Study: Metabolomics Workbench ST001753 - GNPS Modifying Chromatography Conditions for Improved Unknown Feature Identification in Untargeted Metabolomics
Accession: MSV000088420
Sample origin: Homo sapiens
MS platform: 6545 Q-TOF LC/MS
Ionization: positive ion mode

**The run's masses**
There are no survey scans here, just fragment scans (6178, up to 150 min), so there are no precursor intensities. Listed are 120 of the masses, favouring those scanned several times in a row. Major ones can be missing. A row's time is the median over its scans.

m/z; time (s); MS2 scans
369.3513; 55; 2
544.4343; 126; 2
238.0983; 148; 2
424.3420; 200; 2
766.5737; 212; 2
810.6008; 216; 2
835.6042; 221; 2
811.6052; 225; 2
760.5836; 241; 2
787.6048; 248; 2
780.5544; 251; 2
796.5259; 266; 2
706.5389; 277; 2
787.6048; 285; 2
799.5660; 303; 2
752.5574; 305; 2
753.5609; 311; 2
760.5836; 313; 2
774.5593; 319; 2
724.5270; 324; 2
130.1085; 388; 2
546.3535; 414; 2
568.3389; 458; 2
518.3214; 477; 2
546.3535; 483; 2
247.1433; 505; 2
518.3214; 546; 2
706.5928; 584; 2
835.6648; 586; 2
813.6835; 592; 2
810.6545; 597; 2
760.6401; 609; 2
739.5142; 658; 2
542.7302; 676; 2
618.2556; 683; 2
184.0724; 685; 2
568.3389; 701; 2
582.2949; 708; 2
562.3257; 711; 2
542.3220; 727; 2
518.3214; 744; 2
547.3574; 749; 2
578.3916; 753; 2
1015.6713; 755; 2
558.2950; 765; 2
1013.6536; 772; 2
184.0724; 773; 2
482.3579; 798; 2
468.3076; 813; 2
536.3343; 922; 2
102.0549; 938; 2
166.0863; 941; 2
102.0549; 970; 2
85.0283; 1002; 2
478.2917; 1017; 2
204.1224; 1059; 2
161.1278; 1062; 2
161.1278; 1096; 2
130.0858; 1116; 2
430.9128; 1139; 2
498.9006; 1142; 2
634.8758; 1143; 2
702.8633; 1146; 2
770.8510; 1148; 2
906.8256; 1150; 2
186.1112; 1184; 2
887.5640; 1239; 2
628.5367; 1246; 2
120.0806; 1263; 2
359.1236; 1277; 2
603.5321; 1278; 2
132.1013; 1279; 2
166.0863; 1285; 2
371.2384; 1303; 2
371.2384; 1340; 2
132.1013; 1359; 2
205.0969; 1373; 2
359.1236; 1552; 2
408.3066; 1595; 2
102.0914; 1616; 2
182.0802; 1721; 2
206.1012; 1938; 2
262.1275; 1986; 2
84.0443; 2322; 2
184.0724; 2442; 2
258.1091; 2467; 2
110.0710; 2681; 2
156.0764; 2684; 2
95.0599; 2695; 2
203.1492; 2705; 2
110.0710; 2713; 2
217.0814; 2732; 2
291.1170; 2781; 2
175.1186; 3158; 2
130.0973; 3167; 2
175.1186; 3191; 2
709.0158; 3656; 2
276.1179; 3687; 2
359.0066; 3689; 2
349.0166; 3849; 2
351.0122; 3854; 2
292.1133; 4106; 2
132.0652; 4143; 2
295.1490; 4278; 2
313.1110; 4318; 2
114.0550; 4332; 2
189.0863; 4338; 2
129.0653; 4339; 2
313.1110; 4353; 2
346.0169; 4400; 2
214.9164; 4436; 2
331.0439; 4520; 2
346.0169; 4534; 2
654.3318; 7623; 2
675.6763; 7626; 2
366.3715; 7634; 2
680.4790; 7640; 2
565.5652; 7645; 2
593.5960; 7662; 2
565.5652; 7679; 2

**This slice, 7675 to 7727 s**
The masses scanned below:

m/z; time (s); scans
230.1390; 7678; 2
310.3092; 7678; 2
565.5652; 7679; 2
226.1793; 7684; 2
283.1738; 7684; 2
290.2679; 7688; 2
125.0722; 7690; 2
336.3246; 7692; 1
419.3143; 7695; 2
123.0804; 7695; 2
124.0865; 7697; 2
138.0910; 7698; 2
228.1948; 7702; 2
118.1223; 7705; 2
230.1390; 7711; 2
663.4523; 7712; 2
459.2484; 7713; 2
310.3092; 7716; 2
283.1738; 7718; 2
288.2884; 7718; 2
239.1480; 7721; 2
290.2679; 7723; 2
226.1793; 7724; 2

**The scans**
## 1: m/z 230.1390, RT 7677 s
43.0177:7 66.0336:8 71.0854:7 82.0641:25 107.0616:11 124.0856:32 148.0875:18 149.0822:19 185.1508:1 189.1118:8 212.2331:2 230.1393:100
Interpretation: The ion is C12H16N5+.
Peaks:
66.0336 = C4H4N+ (C8H12N4 lost)
71.0854 = C5H11+ (C7H5N5 lost)
82.0641 = C5H8N+ (C7H8N4 lost)
148.0875 = C8H10N3+ (C4H6N2 lost)
149.0822 = C7H9N4+ (C5H7N lost)
230.1393 = precursor

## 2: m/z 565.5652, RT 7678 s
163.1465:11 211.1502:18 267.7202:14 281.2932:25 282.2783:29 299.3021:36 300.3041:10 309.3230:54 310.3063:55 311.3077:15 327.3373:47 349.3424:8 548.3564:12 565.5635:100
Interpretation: Best ion formula, uncertain: C36H73N2O2+. This scan alone may not settle the call.

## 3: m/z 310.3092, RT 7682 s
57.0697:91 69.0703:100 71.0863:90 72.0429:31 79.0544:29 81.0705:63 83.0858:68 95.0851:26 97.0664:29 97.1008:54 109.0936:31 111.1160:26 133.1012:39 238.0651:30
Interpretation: The ion is C20H40NO+. Possibly formed in the source.
Peaks:
57.0697 = C4H9+
69.0703 = C5H9+
71.0863 = C5H11+
79.0544 = C6H7+
81.0705 = C6H9+
83.0858 = C6H11+
95.0851 = C7H11+
97.1008 = C7H13+
111.1160 = C8H15+ (C12H25NO lost)
133.1012 = C10H13+

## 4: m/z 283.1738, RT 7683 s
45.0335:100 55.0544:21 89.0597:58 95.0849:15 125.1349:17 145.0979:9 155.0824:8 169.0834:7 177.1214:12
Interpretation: C12H26O7, seen as [M+H]+; assigned to Hexaethylene glycol, OCCOCCOCCOCCOCCOCCO.
Candidates for C12H26O7 [M+H]+, with the chance of each:
Hexaethylene glycol, OCCOCCOCCOCCOCCOCCO, p=0.91
not listed, p=0.09
Peaks:
45.0335 = C2H5O+
55.0544 = C4H7+
89.0597 = C4H9O2+ (C8H18O5 lost)
95.0849 = C7H11+

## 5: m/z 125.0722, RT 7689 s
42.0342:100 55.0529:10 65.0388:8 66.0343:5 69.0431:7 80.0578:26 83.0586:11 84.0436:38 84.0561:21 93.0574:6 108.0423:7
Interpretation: The ion is C6H9N2O+.
Peaks:
42.0342 = C2H4N+ (C4H5NO lost)
65.0388 = C5H5+ (CH4N2O lost)
66.0343 = C4H4N+ (C2H5NO lost)
84.0436 = C4H6NO+ (C2H3N lost)

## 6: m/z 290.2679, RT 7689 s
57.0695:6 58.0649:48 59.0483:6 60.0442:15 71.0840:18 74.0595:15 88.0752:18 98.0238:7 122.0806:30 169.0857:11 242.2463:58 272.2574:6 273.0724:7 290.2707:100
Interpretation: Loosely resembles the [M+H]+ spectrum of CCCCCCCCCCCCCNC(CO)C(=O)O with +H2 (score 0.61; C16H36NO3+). Candidate ion formulas, none certain: C16H36NO3+, score 0.90. If right, neutral C16H35NO3, [M+H]+. If C16H36NO3+: fragment formulas: 272.2574 C16H34NO2+, 242.2463 C15H32NO+, 122.0806 C4H12NO3+, 88.0752 C4H10NO+, 74.0595 C3H8NO+, 60.0442 C2H6NO+, 59.0483 C3H7O+, 58.0649 C3H8N+, 57.0695 C4H9+. Losses from the precursor: H2O to 272.2574.

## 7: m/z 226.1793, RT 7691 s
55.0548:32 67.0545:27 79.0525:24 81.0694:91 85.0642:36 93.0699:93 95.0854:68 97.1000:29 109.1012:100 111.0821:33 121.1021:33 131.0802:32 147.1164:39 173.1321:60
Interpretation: The ion is C13H24NO2+.
Peaks:
55.0548 = C4H7+ (C9H17NO2 lost)
67.0545 = C5H7+ (C8H17NO2 lost)
81.0694 = C6H9+ (C7H15NO2 lost)
85.0642 = C5H9O+ (C8H15NO lost)
93.0699 = C7H9+ (C6H15NO2 lost)
95.0854 = C7H11+ (C6H13NO2 lost)
97.1000 = C7H13+ (C6H11NO2 lost)
109.1012 = C8H13+ (C5H11NO2 lost)
147.1164 = C11H15+
173.1321 = C13H17+ (2 H2O + NH3 lost)

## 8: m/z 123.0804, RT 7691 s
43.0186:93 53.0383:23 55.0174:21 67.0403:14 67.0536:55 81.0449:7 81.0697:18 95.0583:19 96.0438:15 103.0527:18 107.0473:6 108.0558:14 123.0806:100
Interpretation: Best ion formula, uncertain: C8H11O+.
Peaks:
43.0186 = C2H3O+ (C6H8 lost)
53.0383 = C4H5+ (C4H6O lost)
55.0174 = C3H3O+ (C5H8 lost)
67.0536 = C5H7+ (C3H4O lost)
81.0697 = C6H9+ (C2H2O lost)
108.0558 = C7H8O+•
123.0806 = precursor

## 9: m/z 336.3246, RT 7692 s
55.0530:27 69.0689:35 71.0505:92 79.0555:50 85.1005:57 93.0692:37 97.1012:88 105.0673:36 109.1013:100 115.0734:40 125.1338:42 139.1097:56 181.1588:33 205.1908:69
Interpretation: Tentatively the lipid FA 22:2 amide (C22H41NO, [M+H]+).

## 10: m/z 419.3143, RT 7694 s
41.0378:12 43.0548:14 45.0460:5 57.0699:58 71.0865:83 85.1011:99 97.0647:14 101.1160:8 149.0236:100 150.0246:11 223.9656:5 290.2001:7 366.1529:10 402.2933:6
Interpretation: Bis(3,5,5-trimethylhexyl) phthalate, C26H42O4, [M+H]+, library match (level 2). SMILES CC(CCOC(=O)c1ccccc1C(=O)OCCC(C)CC(C)(C)C)CC(C)(C)C Ambiguous: Maxacalcitol (C=C1C(=CC=C2CCCC3(C)C2CCC3C(C)OCCC(C)(C)O)CC(O)CC1O) fits too.
Peaks:
43.0548 = C3H7+
57.0699 = C4H9+
85.1011 = C6H13+
149.0236 = C8H5O3+

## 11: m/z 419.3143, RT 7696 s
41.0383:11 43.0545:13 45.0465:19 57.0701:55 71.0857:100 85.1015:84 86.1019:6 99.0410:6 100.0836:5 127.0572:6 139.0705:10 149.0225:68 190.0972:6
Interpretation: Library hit: Bis(3,5,5-trimethylhexyl) phthalate; C26H42O4; [M+H]+; CC(CCOC(=O)c1ccccc1C(=O)OCCC(C)CC(C)(C)C)CC(C)(C)C. A positional isomer or stereoisomer could give the same spectrum.
Peaks:
43.0545 = C3H7+
57.0701 = C4H9+
71.0857 = C5H11+
85.1015 = C6H13+
149.0225 = C8H5O3+

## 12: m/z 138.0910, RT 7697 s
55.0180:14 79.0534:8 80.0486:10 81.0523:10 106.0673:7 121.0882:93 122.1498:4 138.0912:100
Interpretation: C8H12NO+; most likely C8H11NO as [M+H]+. No structure assigned.
Candidates for C8H11NO [M+H]+, with the chance of each:
ON=C1CCC2=C1CCC2, p=0.16
not listed, p=0.84
Peaks:
55.0180 = C3H3O+ (C5H9N lost)
79.0534 = C6H7+ (C2H5NO lost)
80.0486 = C5H6N+ (C3H6O lost)
121.0882 = C8H11N+•
138.0912 = precursor

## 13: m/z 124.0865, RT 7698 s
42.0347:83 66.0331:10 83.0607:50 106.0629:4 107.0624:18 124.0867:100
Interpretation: The ion is C6H10N3+.
Peaks:
42.0347 = C2H4N+ (C4H6N2 lost)
66.0331 = C4H4N+ (C2H6N2 lost)
83.0607 = C4H7N2+ (C2H3N lost)
124.0867 = precursor

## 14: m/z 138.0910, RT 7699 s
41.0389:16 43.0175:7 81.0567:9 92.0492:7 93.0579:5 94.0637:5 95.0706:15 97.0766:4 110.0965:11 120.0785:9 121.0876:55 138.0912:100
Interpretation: C8H12NO+; most likely C8H11NO as [M+H]+. No structure assigned.
Candidates, with the chance of each:
2,4,6-Trimethylpyridine 1-oxide, Cc1cc(C)[n+]([O-])c(C)c1 as [M+H]+, p=0.25
1-hydroxy-2,4,5-trimethylpyridin-1-ium, Cc1cc(C)[n+](O)cc1C as [M]+, p=0.13
1-hydroxy-2,3,6-trimethylpyridin-1-ium, Cc1ccc(C)[n+](O)c1C as [M]+, p=0.09
1-hydroxy-2,3,4-trimethylpyridin-1-ium, Cc1cc[n+](O)c(C)c1C as [M]+, p=0.07
2,3,5-trimethyl-1-oxidopyridin-1-ium, Cc1cc(C)c(C)[n+]([O-])c1 as [M+H]+, p=0.04
not listed, p=0.42
Peaks:
41.0389 = C3H5+ (C5H7NO lost)
43.0175 = C2H3O+ (C6H9N lost)
92.0492 = C6H6N+ (C2H6O lost)
110.0965 = C7H12N+ (CO lost)
121.0876 = C8H11N+•
138.0912 = precursor

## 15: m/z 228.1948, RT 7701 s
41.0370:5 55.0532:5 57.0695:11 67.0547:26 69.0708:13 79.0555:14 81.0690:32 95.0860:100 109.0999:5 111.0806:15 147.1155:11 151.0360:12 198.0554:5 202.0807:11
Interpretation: The ion is C13H26NO2+.
Peaks:
55.0532 = C4H7+ (C9H19NO2 lost)
57.0695 = C4H9+ (C9H17NO2 lost)
67.0547 = C5H7+ (C8H19NO2 lost)
81.0690 = C6H9+ (C7H17NO2 lost)
95.0860 = C7H11+ (C6H15NO2 lost)
111.0806 = C7H11O+ (C6H15NO lost)
147.1155 = C11H15+

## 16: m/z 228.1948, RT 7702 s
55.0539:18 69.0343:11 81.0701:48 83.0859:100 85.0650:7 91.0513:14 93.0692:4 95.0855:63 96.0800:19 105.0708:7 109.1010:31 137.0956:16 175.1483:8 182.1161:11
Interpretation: The ion is C13H26NO2+.
Peaks:
55.0539 = C4H7+ (C9H19NO2 lost)
69.0343 = C4H5O+ (C9H21NO lost)
81.0701 = C6H9+ (C7H17NO2 lost)
83.0859 = C6H11+ (C7H15NO2 lost)
85.0650 = C5H9O+ (C8H17NO lost)
93.0692 = C7H9+
95.0855 = C7H11+ (C6H15NO2 lost)
96.0800 = C6H10N+ (C7H16O2 lost)
109.1010 = C8H13+ (C5H13NO2 lost)
175.1483 = C13H19+ (2 H2O + NH3 lost)

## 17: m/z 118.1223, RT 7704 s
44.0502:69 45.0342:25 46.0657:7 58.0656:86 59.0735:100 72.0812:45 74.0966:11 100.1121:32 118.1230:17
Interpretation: Likely N,N-Diethylethanolamine, CCN(CC)CCO (C6H15NO, [M+H]+). Class: Organonitrogen compounds.
Candidates for C6H15NO [M+H]+, with the chance of each:
N,N-Diethylethanolamine, CCN(CC)CCO, p=0.80
not listed, p=0.20
Peaks:
44.0502 = C2H6N+ (C4H10O lost)
45.0342 = C2H5O+ (C4H11N lost)
46.0657 = C2H8N+ (C4H8O lost)
58.0656 = C3H8N+ (C3H8O lost)
72.0812 = C4H10N+ (C2H6O lost)
74.0966 = C4H12N+ (C2H4O lost)
100.1121 = C6H14N+ (H2O lost)
118.1230 = precursor

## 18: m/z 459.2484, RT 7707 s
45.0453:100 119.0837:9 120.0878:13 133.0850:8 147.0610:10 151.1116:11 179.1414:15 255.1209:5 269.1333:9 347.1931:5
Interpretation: Best ion formula, uncertain: C25H35N2O6+. The call may need more than this one scan.
Peaks:
151.1116 = C10H15O+
255.1209 = C13H19O5+

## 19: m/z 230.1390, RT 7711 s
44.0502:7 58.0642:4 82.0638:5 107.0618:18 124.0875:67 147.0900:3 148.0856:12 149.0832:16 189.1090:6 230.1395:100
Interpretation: The ion is C12H16N5+.
Peaks:
44.0502 = C2H6N+ (C10H10N4 lost)
58.0642 = C3H8N+ (C9H8N4 lost)
124.0875 = C6H10N3+ (C6H6N2 lost)
148.0856 = C8H10N3+ (C4H6N2 lost)
230.1395 = precursor

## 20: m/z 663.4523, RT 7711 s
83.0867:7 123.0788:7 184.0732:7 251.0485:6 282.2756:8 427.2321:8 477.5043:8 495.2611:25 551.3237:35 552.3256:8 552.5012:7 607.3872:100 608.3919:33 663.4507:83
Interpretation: [M+H]+ of C42H63O4P; a weak lead is Tris(2,4-di-tert-butylphenyl)phosphate, CC(C)(C)c1ccc(OP(=O)(Oc2ccc(C(C)(C)C)cc2C(C)(C)C)Oc2ccc(C(C)(C)C)cc2C(C)(C)C)c(C(C)(C)C)c1 or something close to it. This scan alone may not settle the call.
Candidates for C42H63O4P [M+H]+, with the chance of each:
Tris(2,4-di-tert-butylphenyl)phosphate, CC(C)(C)c1ccc(OP(=O)(Oc2ccc(C(C)(C)C)cc2C(C)(C)C)Oc2ccc(C(C)(C)C)cc2C(C)(C)C)c(C(C)(C)C)c1, p=0.38
tris(2,5-ditert-butylphenyl) phosphate, CC(C)(C)c1ccc(C(C)(C)C)c(OP(=O)(Oc2cc(C(C)(C)C)ccc2C(C)(C)C)Oc2cc(C(C)(C)C)ccc2C(C)(C)C)c1, p=0.04
not listed, p=0.58
Peaks:
607.3872 = C38H56O4P+ (C4H8 lost)
663.4507 = precursor

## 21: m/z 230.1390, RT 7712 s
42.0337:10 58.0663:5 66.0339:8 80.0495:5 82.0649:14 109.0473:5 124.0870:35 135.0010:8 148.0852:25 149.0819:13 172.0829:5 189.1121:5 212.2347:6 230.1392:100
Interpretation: The ion is C12H16N5+. Class: Diazines.
Peaks:
42.0337 = C2H4N+ (C10H12N4 lost)
66.0339 = C4H4N+ (C8H12N4 lost)
80.0495 = C5H6N+ (C7H10N4 lost)
82.0649 = C5H8N+ (C7H8N4 lost)
124.0870 = C6H10N3+ (C6H6N2 lost)
149.0819 = C7H9N4+ (C5H7N lost)
189.1121 = C10H13N4+ (C2H3N lost)
230.1392 = precursor

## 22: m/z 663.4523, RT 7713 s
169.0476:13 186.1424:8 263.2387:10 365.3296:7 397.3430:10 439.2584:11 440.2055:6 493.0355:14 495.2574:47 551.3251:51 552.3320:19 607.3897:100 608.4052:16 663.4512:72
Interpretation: [M+H]+ of C42H63O4P; a weak lead is Tris(2,4-di-tert-butylphenyl)phosphate, CC(C)(C)c1ccc(OP(=O)(Oc2ccc(C(C)(C)C)cc2C(C)(C)C)Oc2ccc(C(C)(C)C)cc2C(C)(C)C)c(C(C)(C)C)c1 or something close to it. Class: Organic phosphoric acids and derivatives.
Candidates for C42H63O4P [M+H]+, with the chance of each:
Tris(2,4-di-tert-butylphenyl)phosphate, CC(C)(C)c1ccc(OP(=O)(Oc2ccc(C(C)(C)C)cc2C(C)(C)C)Oc2ccc(C(C)(C)C)cc2C(C)(C)C)c(C(C)(C)C)c1, p=0.42
tris(2,5-ditert-butylphenyl) phosphate, CC(C)(C)c1ccc(C(C)(C)C)c(OP(=O)(Oc2cc(C(C)(C)C)ccc2C(C)(C)C)Oc2cc(C(C)(C)C)ccc2C(C)(C)C)c1, p=0.04
not listed, p=0.54
Peaks:
551.3251 = C34H48O4P+ (C8H16 lost)
552.3320 = C34H49O4P+•
607.3897 = C38H56O4P+ (C4H8 lost)
663.4512 = precursor

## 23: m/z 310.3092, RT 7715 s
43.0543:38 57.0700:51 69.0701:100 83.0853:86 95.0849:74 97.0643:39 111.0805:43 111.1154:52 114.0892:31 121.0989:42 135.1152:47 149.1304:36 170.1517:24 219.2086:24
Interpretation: Tentatively the lipid FA 20:1 amide (C20H39NO, [M+H]+).
Peaks:
43.0543 = C3H7+
57.0700 = C4H9+
69.0701 = C5H9+
83.0853 = C6H11+
95.0849 = C7H11+
97.0643 = C6H9O+
111.0805 = C7H11O+ (C13H29N lost)

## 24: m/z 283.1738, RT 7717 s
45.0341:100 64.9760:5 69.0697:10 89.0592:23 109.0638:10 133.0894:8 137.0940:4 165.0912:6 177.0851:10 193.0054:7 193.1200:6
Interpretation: C12H26O7, seen as [M+H]+; assigned to Hexaethylene glycol, OCCOCCOCCOCCOCCOCCO. Class: Organooxygen compounds.
Candidates for C12H26O7 [M+H]+, with the chance of each:
Hexaethylene glycol, OCCOCCOCCOCCOCCOCCO, p=0.92
not listed, p=0.08
Peaks:
45.0341 = C2H5O+
69.0697 = C5H9+
89.0592 = C4H9O2+ (C8H18O5 lost)
109.0638 = C7H9O+
165.0912 = C10H13O2+

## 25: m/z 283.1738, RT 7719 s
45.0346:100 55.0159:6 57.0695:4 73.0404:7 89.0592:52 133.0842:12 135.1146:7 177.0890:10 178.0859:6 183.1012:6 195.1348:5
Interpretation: Best ion formula, uncertain: C12H27O7+. The call may need more than this one scan.

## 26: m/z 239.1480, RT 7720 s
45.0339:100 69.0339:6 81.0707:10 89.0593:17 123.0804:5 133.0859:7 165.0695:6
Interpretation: Likely pentaethylene glycol, OCCOCCOCCOCCOCCO (C10H22O6, [M+H]+). Class: Organooxygen compounds.
Candidates for C10H22O6 [M+H]+, with the chance of each:
pentaethylene glycol, OCCOCCOCCOCCOCCO, p=0.79
not listed, p=0.21
Peaks:
45.0339 = C2H5O+ (C8H18O5 lost)
69.0339 = C4H5O+
81.0707 = C6H9+
89.0593 = C4H9O2+ (C6H14O4 lost)
123.0804 = C8H11O+
133.0859 = C6H13O3+ (C4H10O3 lost)

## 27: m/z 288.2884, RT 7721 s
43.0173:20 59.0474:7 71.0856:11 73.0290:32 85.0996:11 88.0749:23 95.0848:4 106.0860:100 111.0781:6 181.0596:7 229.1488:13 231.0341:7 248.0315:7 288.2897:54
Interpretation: The ion is C17H38NO2+.
Peaks:
43.0173 = C2H3O+
71.0856 = C5H11+
73.0290 = C3H5O2+
95.0848 = C7H11+
288.2897 = precursor

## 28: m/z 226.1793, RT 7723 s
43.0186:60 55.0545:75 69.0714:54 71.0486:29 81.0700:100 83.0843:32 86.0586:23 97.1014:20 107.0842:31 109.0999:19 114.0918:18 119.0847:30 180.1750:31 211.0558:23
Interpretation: The ion is C13H24NO2+.
Peaks:
43.0186 = C2H3O+ (C11H21NO lost)
55.0545 = C4H7+ (C9H17NO2 lost)
71.0486 = C4H7O+ (C9H17NO lost)
81.0700 = C6H9+ (C7H15NO2 lost)
97.1014 = C7H13+ (C6H11NO2 lost)
114.0918 = C6H12NO+ (C7H12O lost)
119.0847 = C9H11+
180.1750 = C12H22N+ (CH2O2 lost)

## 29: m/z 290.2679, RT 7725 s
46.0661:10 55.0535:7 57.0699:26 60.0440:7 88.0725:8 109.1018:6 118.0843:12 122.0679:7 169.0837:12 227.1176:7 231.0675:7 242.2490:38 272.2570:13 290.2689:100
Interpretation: C16H36NO3+; most likely C16H35NO3 as [M+H]+. No structure assigned.

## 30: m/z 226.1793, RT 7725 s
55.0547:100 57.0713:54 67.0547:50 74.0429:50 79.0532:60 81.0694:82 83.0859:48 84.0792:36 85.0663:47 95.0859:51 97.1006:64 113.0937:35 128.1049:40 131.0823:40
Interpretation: The ion is C13H24NO2+.
Peaks:
55.0547 = C4H7+ (C9H17NO2 lost)
67.0547 = C5H7+ (C8H17NO2 lost)
79.0532 = C6H7+ (C7H17NO2 lost)
81.0694 = C6H9+ (C7H15NO2 lost)
83.0859 = C6H11+ (C7H13NO2 lost)
95.0859 = C7H11+ (C6H13NO2 lost)
97.1006 = C7H13+ (C6H11NO2 lost)

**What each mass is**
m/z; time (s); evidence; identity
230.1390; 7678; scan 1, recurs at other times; C12H16N5+ (perhaps background, or a peak's tail)
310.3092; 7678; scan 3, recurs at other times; C20H40NO+ (perhaps background, or a peak's tail)
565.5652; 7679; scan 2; tentatively C36H73N2O2+
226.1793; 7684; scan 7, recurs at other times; C13H24NO2+ (perhaps background, or a peak's tail)
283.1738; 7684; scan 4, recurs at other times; Hexaethylene glycol, C12H26O7 [M+H]+, usually a lab contaminant (perhaps background, or a peak's tail)
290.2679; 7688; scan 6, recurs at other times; unlabelled (perhaps background, or a peak's tail)
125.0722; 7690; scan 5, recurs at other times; C6H9N2O+ (perhaps background, or a peak's tail)
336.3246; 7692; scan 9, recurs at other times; tentatively FA 22:2 amide, C22H41NO [M+H]+, usually a lab contaminant (perhaps background, or a peak's tail)
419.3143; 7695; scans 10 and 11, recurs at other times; putatively Bis(3,5,5-trimethylhexyl) phthalate or an isomer, C26H42O4 [M+H]+, usually a lab contaminant (perhaps background, or a peak's tail)
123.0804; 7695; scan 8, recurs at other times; tentatively C8H11O+ (perhaps background, or a peak's tail)
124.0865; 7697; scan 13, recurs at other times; C6H10N3+ (perhaps background, or a peak's tail)
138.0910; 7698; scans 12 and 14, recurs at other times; probably C8H11NO [M+H]+ (perhaps background, or a peak's tail)
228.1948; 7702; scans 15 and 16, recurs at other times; C13H26NO2+ (perhaps background, or a peak's tail)
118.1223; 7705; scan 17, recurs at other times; likely N,N-Diethylethanolamine, C6H15NO [M+H]+, usually a lab contaminant (perhaps background, or a peak's tail)
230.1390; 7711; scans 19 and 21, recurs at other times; C12H16N5+ (perhaps background, or a peak's tail)
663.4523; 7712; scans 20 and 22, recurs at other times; tentatively Tris(2,4-di-tert-butylphenyl)phosphate or an isomer, C42H63O4P [M+H]+, usually a lab contaminant (perhaps background, or a peak's tail)
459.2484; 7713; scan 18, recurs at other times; tentatively C25H35N2O6+ (perhaps background, or a peak's tail)
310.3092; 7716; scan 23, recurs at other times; tentatively FA 20:1 amide, C20H39NO [M+H]+ (perhaps background, or a peak's tail)
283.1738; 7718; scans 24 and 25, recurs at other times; Hexaethylene glycol, C12H26O7 [M+H]+, usually a lab contaminant (perhaps background, or a peak's tail)
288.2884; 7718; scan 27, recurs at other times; C17H38NO2+ (perhaps background, or a peak's tail)
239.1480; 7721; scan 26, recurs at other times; likely pentaethylene glycol, C10H22O6 [M+H]+, usually a lab contaminant (perhaps background, or a peak's tail)
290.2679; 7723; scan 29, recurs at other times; probably C16H35NO3 [M+H]+ (perhaps background, or a peak's tail)
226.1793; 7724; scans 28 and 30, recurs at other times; C13H24NO2+ (perhaps background, or a peak's tail)